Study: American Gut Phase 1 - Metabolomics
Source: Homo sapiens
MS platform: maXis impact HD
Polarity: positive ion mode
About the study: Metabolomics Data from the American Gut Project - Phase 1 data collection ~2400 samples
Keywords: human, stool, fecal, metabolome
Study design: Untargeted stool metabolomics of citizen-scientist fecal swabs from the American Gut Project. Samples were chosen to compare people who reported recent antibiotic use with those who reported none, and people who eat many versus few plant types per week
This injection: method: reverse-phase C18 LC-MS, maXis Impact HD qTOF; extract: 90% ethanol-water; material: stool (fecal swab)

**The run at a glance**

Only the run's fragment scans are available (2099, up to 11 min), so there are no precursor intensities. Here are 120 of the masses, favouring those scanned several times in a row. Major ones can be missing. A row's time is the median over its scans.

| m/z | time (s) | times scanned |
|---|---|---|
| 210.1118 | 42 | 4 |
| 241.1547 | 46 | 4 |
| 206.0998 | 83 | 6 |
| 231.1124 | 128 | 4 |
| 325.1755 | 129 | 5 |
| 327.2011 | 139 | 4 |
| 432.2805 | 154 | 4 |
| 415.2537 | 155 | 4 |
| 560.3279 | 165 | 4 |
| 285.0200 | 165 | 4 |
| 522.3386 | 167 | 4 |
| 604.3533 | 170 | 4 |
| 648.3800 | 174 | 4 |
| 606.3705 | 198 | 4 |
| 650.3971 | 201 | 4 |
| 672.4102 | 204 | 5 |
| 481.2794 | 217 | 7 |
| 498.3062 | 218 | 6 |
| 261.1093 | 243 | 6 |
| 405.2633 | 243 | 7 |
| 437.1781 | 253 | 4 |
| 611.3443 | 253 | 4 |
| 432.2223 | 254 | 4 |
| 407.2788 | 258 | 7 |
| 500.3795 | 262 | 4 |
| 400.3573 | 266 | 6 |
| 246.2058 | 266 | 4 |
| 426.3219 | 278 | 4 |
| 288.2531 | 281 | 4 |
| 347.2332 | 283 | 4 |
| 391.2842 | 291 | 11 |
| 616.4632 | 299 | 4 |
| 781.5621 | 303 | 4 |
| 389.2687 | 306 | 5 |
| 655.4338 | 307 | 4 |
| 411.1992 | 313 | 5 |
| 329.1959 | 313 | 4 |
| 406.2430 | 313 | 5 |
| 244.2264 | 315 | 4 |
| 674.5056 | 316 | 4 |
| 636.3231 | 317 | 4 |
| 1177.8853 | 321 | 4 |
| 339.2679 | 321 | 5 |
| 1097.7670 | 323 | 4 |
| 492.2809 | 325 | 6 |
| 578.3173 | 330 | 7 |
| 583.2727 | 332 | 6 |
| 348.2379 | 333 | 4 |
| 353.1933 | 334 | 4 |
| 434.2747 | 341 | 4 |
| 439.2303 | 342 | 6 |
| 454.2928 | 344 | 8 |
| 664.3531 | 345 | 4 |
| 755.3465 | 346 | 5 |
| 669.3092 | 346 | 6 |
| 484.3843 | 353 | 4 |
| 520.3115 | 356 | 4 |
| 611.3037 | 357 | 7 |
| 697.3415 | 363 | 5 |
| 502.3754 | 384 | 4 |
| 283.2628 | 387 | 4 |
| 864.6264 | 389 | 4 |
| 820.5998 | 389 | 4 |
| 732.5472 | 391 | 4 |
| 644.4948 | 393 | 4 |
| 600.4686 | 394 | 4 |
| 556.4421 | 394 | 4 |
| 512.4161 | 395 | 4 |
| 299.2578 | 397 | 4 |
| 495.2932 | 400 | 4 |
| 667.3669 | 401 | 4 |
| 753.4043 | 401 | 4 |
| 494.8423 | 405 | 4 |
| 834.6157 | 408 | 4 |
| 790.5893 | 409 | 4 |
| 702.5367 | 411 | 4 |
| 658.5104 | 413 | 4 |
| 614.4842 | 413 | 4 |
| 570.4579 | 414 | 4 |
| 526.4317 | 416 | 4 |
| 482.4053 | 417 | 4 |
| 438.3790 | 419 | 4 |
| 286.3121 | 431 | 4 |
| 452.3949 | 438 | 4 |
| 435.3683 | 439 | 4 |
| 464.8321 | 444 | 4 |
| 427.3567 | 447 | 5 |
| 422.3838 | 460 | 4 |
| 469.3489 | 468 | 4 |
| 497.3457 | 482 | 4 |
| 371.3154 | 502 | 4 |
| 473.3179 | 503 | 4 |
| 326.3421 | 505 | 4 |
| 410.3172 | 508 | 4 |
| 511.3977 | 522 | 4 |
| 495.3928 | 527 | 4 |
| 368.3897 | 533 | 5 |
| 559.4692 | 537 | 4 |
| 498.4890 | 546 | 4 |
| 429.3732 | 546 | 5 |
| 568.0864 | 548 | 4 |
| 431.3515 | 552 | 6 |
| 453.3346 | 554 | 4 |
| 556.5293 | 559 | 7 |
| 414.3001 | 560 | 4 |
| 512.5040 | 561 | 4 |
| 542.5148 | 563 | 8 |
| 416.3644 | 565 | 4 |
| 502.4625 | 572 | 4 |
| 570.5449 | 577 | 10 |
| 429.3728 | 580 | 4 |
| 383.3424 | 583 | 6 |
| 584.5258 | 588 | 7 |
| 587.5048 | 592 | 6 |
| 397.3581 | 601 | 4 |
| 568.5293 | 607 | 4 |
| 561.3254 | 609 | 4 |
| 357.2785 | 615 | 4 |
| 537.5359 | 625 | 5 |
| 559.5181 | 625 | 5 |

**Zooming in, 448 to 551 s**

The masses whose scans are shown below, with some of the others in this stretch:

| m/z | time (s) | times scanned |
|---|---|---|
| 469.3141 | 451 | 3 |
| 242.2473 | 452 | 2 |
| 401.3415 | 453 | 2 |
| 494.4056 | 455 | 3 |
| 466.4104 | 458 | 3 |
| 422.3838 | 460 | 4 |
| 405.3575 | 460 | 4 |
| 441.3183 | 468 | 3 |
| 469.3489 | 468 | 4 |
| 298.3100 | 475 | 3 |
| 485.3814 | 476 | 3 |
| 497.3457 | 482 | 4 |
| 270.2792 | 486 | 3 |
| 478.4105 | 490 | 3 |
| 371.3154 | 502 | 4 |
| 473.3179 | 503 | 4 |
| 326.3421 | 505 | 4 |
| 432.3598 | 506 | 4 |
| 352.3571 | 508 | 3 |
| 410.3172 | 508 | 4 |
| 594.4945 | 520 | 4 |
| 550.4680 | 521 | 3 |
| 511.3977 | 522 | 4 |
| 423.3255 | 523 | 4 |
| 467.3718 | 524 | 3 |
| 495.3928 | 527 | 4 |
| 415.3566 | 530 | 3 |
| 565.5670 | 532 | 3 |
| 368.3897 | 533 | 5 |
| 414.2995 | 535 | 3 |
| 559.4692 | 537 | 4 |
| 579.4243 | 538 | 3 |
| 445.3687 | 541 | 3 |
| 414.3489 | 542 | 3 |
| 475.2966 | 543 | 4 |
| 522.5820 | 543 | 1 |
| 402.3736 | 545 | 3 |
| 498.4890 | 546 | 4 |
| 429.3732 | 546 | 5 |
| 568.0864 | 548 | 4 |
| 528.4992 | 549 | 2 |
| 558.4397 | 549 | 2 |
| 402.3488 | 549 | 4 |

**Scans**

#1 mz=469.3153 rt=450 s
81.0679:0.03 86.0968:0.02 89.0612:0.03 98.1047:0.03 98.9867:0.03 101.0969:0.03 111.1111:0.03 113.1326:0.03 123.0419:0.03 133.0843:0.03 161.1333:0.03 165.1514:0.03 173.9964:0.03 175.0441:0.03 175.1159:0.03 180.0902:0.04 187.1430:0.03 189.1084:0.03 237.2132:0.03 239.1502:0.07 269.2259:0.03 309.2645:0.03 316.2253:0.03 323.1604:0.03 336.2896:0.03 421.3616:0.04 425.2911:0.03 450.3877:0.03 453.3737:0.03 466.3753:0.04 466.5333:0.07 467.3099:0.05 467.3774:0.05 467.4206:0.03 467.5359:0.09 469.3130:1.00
Fragments with one fitting formula: 113.1326 C8H17+, 86.0968 C5H12N+.

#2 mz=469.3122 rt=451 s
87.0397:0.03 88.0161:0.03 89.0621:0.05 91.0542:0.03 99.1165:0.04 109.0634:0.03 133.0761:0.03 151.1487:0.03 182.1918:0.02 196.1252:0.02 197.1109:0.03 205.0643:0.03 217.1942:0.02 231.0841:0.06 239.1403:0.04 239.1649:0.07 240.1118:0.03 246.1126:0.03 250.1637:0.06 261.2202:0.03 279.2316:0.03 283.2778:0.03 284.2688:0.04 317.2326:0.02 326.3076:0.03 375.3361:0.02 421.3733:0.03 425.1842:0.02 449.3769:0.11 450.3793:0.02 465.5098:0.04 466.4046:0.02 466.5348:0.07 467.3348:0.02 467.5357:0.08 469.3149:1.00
Ion formula probably C24H46NaO7+. Another ion of the same compound would help confirm this.

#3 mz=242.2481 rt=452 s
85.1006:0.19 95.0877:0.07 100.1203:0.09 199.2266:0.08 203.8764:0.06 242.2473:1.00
Ion formula probably C15H32NO+.

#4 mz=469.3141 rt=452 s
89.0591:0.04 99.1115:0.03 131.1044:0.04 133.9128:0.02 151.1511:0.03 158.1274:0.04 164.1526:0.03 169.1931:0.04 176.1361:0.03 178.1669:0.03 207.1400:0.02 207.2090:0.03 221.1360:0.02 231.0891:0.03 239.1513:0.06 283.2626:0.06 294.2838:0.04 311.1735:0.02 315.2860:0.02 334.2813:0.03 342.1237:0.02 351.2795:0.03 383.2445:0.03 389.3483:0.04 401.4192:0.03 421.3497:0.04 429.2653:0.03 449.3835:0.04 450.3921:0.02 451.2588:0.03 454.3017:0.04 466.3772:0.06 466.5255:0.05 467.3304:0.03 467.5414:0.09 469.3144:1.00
Mass differences fit HPO3 to 389.3483. Fragments with one fitting formula: 89.0591 C4H9O2+.

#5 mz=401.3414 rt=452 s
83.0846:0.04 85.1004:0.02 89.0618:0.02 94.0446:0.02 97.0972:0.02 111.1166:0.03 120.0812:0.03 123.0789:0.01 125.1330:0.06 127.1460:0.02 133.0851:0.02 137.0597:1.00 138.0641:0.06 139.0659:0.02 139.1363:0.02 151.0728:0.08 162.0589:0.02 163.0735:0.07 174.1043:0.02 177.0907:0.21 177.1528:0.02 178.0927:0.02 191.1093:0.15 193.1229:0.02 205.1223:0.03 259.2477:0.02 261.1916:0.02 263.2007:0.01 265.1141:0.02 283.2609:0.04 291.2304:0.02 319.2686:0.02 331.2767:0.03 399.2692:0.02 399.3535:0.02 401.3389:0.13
Likely formula C27H44O2 ([M+H]+, ion C27H45O2+). This scan alone may not settle the call. Confidence 0.75.
Ranked candidates for C27H44O2 [M+H]+:
2,8-dimethyl-2-(4,8,12-trimethyltridecyl)chromen-6-ol, Cc1cc(O)cc2c1OC(C)(CCCC(C)CCCC(C)CCCC(C)C)C=C2: 13%
CC(=CCCC1(C)CCc2cc(O)cc(C)c2O1)CCCC(C)CCCC(C)C: 7%
CC(=CCCC(C)CCCC1(C)CCc2cc(O)cc(C)c2O1)CCCC(C)C: 6%
CC(C)=CCCC(C)CCCC(C)CCCC1(C)CCc2cc(O)cc(C)c2O1: 5%
something else: 69%
Peaks:
401.3389 C27H45O2+ precursor
177.0907 C11H13O2+
137.0597 C8H9O2+
125.1330 C9H17+
83.0846 C6H11+

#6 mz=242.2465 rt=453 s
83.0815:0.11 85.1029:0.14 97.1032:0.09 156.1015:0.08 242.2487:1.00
Ion formula probably C15H32NO+. This scan alone may not settle the call.

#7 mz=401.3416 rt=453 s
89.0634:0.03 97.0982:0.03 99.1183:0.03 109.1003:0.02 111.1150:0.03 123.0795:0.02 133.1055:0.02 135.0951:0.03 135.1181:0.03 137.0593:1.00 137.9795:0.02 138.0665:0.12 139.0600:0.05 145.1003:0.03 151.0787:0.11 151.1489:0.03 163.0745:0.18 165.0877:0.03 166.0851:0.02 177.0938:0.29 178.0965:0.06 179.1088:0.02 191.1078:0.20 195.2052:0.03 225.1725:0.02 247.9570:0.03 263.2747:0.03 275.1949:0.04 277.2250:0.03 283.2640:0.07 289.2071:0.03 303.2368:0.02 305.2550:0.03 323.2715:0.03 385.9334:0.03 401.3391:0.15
Likely formula C27H44O2 ([M+H]+, ion C27H45O2+). This scan alone may not settle the call. Confidence 0.75.
Ranked candidates for C27H44O2 [M+H]+:
2,8-dimethyl-2-(4,8,12-trimethyltridecyl)chromen-6-ol, Cc1cc(O)cc2c1OC(C)(CCCC(C)CCCC(C)CCCC(C)C)C=C2: 13%
CC(=CCCC1(C)CCc2cc(O)cc(C)c2O1)CCCC(C)CCCC(C)C: 7%
CC(=CCCC(C)CCCC1(C)CCc2cc(O)cc(C)c2O1)CCCC(C)C: 6%
CC(C)=CCCC(C)CCCC(C)CCCC1(C)CCc2cc(O)cc(C)c2O1: 5%
something else: 69%
Peaks:
401.3391 C27H45O2+ precursor
163.0745 C10H11O2+
138.0665 C8H10O2+•
137.0593 C8H9O2+

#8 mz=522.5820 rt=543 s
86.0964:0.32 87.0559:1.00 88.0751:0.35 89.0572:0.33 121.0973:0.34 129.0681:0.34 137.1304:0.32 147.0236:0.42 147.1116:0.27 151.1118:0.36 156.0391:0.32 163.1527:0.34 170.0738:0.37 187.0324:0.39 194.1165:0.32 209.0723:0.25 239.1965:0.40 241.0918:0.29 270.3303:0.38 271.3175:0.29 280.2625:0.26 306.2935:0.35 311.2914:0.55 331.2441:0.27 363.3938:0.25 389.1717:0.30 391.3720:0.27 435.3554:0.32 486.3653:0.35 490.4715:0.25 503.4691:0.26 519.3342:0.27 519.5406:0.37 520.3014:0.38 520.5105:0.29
Fragments with one fitting formula: 151.1118 C10H15O+, 121.0973 C4H13N2O2+, 88.0751 C4H10NO+, 86.0964 C5H12N+.

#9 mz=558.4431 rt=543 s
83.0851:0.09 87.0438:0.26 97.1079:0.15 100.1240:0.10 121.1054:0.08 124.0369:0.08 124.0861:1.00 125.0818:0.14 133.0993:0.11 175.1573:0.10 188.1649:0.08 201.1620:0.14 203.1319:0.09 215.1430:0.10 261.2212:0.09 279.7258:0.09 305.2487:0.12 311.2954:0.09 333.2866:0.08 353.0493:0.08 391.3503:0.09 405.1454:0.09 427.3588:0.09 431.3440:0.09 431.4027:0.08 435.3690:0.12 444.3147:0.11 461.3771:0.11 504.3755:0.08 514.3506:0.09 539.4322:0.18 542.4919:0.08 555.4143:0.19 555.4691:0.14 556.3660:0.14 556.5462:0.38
Fragments with one fitting formula: 125.0818 C5H9N4+, 124.0861 C6H10N3+, 87.0438 C4H7O2+, 83.0851 C6H11+.

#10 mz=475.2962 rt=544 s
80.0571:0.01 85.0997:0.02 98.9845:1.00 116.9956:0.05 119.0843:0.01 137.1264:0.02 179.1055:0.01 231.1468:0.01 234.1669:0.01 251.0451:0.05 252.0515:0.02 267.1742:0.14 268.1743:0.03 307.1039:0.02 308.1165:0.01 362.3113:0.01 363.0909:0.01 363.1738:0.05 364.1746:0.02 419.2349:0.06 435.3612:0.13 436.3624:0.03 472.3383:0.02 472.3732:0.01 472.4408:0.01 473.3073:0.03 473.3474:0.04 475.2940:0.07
Ion formula probably C28H44O4P+. This scan alone may not settle the call. Confidence 0.73.
Peaks:
475.2940 C28H44O4P+ precursor
419.2349 C24H36O4P+
267.1742 C19H23O+
251.0451 C12H12O4P+
98.9845 H4O4P+

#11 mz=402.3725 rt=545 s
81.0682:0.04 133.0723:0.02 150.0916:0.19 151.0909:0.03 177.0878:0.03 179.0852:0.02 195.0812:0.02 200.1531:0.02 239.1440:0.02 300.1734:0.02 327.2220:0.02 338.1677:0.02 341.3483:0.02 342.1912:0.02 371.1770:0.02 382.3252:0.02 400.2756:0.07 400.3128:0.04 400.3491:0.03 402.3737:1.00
Ion formula probably C27H48NO+. This scan alone may not settle the call.

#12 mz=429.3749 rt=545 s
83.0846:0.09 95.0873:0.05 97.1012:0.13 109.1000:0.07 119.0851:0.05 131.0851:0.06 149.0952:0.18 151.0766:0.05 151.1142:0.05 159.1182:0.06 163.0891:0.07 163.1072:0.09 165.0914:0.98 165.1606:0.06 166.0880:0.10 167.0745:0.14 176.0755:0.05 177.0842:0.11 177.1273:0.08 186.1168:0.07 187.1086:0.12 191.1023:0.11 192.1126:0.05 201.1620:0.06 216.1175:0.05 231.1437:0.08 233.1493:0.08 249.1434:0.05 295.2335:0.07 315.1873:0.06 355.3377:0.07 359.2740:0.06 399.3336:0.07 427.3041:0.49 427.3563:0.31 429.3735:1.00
Fragments with one fitting formula: 163.1072 C6H15N2O3+, 131.0851 C10H11+, 119.0851 C9H11+, 97.1012 C7H13+.

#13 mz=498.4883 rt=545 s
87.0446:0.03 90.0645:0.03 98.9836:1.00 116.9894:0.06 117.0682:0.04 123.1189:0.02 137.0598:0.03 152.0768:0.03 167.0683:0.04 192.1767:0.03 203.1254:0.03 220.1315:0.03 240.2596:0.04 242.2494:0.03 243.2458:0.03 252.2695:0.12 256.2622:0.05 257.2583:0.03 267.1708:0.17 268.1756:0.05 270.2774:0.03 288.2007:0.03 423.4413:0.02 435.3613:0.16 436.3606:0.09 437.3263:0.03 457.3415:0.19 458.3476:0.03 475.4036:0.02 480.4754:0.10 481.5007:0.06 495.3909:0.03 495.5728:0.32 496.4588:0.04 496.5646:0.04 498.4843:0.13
Ion formula probably C31H64NO3+. Much of the strong signal is not assigned to this ion.

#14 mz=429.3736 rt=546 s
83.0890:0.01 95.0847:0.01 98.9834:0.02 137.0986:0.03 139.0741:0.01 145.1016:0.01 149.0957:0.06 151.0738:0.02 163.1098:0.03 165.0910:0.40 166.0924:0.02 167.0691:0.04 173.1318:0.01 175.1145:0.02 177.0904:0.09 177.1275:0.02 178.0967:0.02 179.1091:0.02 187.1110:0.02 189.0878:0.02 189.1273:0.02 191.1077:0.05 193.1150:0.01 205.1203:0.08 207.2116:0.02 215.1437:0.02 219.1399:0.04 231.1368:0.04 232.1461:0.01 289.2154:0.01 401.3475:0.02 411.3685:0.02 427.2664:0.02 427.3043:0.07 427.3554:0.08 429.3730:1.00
Ion formula probably C29H49O2+. Confidence 0.79.
Peaks:
429.3730 C29H49O2+ precursor
231.1368 C15H19O2+
189.1273 C13H17O+
187.1110 C13H15O+
177.1275 C12H17O+
177.0904 C11H13O2+
165.0910 C10H13O2+
149.0957 C10H13O+

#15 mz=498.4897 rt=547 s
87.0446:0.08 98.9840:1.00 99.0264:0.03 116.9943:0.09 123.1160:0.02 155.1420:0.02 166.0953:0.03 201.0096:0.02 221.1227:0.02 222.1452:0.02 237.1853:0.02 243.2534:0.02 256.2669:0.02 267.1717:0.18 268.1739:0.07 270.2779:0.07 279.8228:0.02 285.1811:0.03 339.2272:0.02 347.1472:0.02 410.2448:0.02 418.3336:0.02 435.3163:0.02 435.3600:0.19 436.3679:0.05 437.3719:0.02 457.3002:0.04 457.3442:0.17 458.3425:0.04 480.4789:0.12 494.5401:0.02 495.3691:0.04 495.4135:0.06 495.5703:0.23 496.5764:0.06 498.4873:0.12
Ion formula probably C31H64NO3+. This scan alone may not settle the call. Much of the strong signal is not assigned to this ion.

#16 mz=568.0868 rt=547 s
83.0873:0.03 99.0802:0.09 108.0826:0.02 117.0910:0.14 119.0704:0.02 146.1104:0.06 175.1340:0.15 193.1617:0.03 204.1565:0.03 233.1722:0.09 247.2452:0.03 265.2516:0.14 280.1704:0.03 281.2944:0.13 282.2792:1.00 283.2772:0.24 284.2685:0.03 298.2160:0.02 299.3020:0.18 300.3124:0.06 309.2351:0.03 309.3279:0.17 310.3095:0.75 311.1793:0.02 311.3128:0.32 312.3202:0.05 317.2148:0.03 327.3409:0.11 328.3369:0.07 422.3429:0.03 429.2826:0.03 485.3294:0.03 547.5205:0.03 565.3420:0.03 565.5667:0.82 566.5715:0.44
Fragments with one fitting formula: 117.0910 C6H13O2+, 99.0802 C6H11O+.

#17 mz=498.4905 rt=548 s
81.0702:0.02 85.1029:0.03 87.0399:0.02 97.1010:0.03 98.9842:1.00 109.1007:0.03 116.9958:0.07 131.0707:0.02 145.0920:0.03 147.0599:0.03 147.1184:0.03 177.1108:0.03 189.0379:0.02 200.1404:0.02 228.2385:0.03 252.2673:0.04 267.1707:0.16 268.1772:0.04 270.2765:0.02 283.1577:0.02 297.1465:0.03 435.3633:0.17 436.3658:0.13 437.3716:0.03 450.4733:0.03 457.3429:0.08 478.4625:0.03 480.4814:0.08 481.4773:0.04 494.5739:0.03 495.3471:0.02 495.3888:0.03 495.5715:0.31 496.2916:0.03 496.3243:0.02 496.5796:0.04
Ion formula probably C31H64NO3+. Much of the strong signal is not assigned to this ion.

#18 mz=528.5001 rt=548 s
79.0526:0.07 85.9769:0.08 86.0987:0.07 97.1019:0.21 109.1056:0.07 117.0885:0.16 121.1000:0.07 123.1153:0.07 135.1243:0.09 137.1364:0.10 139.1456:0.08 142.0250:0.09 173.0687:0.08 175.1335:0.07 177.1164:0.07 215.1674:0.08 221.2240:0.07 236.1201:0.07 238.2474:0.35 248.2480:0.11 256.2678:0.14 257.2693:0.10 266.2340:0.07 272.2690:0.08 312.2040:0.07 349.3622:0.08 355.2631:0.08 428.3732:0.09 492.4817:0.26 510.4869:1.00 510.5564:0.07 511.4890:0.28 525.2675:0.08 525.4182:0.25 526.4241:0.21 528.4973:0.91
The ion is C32H66NO4+. This scan alone may not settle the call.

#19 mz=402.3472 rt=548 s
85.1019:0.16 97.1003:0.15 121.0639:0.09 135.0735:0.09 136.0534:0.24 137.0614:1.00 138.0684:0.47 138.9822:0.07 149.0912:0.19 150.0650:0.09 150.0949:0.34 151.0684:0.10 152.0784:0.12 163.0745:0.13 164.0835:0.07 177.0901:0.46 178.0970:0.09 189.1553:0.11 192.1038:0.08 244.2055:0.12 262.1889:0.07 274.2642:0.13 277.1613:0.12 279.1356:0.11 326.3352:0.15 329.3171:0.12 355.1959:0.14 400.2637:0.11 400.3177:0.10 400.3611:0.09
Fragments with one fitting formula: 149.0912 C5H13N2O3+, 97.1003 C7H13+.

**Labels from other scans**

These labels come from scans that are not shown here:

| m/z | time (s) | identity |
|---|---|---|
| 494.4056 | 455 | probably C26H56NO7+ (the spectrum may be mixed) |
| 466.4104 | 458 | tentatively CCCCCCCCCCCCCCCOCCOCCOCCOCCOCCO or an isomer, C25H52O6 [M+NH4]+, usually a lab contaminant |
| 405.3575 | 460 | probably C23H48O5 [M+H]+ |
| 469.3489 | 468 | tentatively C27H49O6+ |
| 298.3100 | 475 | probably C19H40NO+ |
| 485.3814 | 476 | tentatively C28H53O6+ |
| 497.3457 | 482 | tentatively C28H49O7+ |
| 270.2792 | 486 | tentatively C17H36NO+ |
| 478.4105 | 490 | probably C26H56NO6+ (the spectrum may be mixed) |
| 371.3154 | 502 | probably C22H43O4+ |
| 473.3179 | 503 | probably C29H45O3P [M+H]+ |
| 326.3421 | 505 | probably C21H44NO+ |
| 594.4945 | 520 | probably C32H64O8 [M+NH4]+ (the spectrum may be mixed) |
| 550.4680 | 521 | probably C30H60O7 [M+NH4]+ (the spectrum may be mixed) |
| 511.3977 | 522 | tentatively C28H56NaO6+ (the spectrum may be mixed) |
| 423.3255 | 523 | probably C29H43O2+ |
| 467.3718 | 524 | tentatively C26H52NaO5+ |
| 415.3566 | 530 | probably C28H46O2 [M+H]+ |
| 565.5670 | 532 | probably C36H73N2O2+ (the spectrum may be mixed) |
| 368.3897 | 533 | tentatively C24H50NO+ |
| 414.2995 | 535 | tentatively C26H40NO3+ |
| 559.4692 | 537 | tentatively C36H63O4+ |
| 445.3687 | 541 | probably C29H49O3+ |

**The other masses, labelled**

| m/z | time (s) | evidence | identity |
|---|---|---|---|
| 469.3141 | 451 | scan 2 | tentatively C24H46NaO7+ |
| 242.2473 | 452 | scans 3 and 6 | tentatively C15H32NO+ |
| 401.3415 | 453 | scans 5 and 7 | probably C27H44O2 [M+H]+ |
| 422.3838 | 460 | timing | probably [M+NH4]+ of the molecule that gives 405.3575 (C23H48O5) |
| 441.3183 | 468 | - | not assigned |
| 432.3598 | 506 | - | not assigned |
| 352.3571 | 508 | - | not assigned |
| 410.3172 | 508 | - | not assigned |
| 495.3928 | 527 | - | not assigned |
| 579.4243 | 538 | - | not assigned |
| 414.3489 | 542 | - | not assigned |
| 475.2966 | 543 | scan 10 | tentatively C28H44O4P+ |
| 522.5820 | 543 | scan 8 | not assigned |
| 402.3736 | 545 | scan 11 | tentatively C27H48NO+ |
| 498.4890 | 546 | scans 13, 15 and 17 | tentatively C31H64NO3+ (the spectrum may be mixed) |
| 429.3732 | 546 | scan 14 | tentatively C29H49O2+ |
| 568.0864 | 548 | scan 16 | not assigned |
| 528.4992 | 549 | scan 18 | probably C32H66NO4+ |
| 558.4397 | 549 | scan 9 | not assigned |
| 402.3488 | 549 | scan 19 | not assigned |

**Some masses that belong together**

- At 460 s, 2 masses probably come from one molecule, C23H48O5: 405.3575 [M+H]+ and 422.3838 [M+NH4]+.